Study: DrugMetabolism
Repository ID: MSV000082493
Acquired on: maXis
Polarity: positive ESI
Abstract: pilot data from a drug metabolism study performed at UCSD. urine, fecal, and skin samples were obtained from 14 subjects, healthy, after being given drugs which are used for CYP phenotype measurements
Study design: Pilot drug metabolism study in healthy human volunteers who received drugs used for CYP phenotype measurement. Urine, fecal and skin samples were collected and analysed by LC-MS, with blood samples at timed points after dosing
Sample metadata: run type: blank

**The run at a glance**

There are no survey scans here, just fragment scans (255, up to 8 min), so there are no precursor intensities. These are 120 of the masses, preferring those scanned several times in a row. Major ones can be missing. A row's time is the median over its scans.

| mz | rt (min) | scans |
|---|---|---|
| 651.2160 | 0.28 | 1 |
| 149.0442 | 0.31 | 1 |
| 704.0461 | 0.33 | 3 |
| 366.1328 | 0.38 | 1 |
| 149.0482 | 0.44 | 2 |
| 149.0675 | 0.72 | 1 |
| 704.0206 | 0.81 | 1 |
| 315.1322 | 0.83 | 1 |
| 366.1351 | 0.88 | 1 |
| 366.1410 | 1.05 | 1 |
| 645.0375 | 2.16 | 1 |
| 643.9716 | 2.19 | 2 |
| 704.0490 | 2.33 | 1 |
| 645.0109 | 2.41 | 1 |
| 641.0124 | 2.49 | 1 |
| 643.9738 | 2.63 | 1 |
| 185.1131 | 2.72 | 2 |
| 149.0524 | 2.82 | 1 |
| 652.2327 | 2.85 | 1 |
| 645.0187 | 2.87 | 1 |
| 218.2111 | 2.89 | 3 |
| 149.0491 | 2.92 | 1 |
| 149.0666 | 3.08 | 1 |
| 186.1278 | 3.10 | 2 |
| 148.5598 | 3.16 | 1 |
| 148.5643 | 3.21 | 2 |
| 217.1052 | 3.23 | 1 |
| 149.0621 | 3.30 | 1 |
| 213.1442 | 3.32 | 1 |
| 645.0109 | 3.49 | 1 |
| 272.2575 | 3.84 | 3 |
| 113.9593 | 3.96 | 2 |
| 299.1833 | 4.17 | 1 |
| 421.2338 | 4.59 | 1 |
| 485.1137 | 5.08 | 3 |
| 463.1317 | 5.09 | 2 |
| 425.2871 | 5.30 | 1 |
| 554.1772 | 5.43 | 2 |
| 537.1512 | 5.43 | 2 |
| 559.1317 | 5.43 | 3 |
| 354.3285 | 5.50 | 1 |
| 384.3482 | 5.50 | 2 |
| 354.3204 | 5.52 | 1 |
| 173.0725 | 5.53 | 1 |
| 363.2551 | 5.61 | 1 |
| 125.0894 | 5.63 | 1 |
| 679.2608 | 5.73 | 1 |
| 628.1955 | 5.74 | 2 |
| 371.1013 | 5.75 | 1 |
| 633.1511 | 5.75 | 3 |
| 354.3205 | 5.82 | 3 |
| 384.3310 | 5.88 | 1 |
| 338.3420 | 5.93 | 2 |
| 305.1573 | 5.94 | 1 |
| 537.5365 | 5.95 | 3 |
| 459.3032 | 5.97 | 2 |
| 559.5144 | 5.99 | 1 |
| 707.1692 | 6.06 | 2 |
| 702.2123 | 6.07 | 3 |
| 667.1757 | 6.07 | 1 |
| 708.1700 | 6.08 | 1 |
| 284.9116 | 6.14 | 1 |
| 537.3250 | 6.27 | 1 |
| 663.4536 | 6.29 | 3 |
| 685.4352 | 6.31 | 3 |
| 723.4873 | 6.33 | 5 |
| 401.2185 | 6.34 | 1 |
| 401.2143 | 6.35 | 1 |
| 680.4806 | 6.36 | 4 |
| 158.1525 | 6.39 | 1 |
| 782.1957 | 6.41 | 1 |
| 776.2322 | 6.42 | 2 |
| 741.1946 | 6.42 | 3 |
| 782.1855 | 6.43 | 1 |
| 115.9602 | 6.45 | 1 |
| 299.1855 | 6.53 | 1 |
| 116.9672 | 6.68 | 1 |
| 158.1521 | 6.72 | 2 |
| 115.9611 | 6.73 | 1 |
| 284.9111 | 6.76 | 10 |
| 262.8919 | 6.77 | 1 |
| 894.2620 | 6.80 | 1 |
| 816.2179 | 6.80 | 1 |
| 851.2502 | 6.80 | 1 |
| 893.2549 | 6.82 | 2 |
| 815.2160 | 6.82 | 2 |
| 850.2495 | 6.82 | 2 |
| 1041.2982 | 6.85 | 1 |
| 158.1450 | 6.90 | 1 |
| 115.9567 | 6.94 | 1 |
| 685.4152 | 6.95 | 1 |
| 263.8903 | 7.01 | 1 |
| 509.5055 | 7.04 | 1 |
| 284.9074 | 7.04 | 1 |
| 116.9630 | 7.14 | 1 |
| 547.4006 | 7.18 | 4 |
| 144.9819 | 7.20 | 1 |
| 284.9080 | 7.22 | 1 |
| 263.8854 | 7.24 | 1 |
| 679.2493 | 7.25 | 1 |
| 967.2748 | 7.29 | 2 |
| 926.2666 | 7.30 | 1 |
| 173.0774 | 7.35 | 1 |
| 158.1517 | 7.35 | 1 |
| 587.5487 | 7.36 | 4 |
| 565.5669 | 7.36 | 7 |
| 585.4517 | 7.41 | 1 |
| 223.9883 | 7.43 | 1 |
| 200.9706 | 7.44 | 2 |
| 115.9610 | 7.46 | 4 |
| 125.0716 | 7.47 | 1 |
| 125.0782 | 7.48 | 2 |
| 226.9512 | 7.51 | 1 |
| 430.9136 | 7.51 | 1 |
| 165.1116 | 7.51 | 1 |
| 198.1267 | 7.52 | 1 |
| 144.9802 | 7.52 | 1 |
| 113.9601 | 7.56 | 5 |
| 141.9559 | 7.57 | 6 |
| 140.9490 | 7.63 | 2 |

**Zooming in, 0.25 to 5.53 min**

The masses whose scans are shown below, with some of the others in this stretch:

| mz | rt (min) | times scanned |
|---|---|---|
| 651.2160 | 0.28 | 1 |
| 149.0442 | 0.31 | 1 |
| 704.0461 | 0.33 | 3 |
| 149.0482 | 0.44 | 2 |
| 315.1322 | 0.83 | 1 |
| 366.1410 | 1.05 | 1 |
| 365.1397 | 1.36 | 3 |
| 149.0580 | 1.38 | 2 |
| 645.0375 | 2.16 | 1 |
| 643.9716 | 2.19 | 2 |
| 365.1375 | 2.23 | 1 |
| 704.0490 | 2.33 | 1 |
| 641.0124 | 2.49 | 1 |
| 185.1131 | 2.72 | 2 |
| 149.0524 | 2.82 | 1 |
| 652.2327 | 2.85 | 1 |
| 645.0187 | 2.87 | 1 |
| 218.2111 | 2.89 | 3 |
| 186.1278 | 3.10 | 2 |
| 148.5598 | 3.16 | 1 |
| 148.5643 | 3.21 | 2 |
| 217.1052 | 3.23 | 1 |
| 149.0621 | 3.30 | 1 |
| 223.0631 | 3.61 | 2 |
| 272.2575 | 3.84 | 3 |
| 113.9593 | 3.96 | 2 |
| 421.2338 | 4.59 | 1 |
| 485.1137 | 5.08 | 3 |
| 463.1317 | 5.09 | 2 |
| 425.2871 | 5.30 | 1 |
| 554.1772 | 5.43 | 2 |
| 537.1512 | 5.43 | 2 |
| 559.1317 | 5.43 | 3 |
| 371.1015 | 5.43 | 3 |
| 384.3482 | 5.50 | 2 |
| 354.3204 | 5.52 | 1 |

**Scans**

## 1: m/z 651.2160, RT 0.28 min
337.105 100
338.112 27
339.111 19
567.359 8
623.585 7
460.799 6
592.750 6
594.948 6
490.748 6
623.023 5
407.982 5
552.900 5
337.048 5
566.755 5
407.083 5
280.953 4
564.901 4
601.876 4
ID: Ion formula C36H36NaO10+; adduct and structure open. This scan alone may not settle the call. (p = 0.95)

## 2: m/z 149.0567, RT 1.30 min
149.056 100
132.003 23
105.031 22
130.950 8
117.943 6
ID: Tentative composition C7H10NaO2+. This scan alone may not settle the call.

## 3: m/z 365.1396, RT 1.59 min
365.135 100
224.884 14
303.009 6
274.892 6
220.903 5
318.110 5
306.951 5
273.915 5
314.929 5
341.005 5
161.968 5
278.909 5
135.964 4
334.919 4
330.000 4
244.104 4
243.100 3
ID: Tentative composition C20H22NaO5+. Another ion of the same compound would help confirm this.

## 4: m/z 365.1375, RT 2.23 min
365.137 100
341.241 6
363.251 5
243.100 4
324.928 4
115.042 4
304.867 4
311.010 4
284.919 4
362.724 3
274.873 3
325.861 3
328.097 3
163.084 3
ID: Tentative composition C20H22NaO5+. Another ion of the same compound would help confirm this.

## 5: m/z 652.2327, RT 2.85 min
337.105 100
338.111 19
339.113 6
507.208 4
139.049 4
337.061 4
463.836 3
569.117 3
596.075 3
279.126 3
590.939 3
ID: Candidate ion formulas, none certain: C41H34NO7+ 0.20. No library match.

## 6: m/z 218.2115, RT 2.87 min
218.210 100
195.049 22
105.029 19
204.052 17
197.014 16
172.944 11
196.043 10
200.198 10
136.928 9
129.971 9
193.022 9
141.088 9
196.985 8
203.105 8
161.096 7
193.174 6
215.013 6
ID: Tentative composition C12H28NO2+. This scan alone may not settle the call.

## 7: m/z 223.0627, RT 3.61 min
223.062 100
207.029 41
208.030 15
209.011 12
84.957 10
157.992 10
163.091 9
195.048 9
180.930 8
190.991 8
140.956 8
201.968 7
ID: Reads as siloxane background ion. This scan alone may not settle the call. (p = 0.93)

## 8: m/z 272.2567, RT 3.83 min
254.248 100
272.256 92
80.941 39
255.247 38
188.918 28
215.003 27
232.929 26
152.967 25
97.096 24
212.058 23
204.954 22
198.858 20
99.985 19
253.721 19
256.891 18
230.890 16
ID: Tentative composition C16H34NO2+. This scan alone may not settle the call. Much of the strong signal is not assigned to this ion.

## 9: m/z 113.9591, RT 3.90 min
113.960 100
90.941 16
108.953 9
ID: Reads as inorganic or metal-containing ion. This scan alone may not settle the call. (p = 0.77)

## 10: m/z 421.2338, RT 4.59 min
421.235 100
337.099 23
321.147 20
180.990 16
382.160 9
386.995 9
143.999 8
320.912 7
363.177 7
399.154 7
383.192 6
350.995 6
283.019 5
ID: Ion formula C18H39NaO7P+; adduct and structure open. This scan alone may not settle the call.

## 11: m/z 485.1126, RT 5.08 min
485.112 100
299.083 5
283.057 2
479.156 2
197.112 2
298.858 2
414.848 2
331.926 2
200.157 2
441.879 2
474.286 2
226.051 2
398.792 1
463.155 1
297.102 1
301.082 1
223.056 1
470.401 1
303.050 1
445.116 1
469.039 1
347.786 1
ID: Tentative composition C23H21F3N2NaO3S+. Another ion of the same compound would help confirm this.

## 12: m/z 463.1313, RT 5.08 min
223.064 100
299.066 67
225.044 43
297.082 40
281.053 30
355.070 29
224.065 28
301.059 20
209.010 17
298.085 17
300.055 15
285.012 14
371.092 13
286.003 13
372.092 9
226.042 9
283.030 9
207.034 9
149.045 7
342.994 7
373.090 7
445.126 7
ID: No confident formula. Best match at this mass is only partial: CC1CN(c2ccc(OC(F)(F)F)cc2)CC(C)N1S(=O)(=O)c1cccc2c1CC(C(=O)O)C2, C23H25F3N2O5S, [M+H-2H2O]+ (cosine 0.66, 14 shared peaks).

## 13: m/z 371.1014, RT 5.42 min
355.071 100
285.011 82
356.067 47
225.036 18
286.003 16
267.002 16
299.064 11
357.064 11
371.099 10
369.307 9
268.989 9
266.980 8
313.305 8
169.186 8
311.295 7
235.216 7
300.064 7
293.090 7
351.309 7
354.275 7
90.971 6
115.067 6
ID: Reads as siloxane background ion. (p = 0.95)

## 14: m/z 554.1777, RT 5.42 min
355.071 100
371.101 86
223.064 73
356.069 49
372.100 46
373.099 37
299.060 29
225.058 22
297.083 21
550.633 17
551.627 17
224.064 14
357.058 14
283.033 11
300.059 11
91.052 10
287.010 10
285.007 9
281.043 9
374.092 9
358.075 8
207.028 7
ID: Reads as siloxane background ion. (p = 0.95)

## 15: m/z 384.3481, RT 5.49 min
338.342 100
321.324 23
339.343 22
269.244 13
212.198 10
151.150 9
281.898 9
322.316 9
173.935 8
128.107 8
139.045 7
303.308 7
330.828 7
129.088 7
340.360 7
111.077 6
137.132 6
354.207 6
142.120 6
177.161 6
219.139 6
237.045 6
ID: Tentative composition C23H46NO3+. (p = 0.83).
Peak assignments:
  128.107 C7H14NO+
  137.132 C10H17+
  142.120 C8H16NO+
  212.198 C13H26NO+ (loss of C10H20O2)
  269.244 C17H33O2+ (loss of C6H13NO)
  338.342 C22H44NO+ (loss of CH2O2)

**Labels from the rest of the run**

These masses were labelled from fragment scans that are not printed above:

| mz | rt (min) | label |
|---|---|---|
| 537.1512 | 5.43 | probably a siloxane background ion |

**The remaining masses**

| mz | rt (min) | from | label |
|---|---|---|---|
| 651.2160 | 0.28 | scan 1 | probably C36H36NaO10+ |
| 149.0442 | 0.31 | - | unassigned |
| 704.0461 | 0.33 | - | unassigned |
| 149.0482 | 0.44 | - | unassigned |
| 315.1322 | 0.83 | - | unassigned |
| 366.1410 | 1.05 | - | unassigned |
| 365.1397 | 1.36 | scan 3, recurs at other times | tentatively C20H22NaO5+ (perhaps background, or a peak's tail) |
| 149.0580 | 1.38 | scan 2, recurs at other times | tentatively C7H10NaO2+ (perhaps background, or a peak's tail) |
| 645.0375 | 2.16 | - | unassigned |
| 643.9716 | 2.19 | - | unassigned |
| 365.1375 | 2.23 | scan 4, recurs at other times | tentatively C20H22NaO5+ (perhaps background, or a peak's tail) |
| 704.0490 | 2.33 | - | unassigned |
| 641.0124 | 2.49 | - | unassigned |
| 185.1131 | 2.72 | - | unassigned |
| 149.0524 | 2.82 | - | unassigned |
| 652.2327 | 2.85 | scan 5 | unassigned |
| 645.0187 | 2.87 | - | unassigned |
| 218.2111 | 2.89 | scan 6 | tentatively C12H28NO2+ |
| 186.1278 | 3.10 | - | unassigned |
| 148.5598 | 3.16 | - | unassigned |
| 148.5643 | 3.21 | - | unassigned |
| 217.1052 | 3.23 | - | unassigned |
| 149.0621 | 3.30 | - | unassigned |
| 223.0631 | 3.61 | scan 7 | probably a siloxane background ion |
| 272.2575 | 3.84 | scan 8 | tentatively C16H34NO2+ (the spectrum may be mixed) |
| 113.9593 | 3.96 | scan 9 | probably an inorganic or metal-containing ion |
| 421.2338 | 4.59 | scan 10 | probably C18H39NaO7P+ |
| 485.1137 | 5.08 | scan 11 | tentatively C23H21F3N2NaO3S+ |
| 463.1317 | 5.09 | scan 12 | unassigned |
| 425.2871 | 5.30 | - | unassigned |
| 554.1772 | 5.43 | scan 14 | probably a siloxane background ion |
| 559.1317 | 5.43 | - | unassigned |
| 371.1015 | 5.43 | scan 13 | probably a siloxane background ion |
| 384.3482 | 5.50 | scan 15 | tentatively C23H46NO3+ |
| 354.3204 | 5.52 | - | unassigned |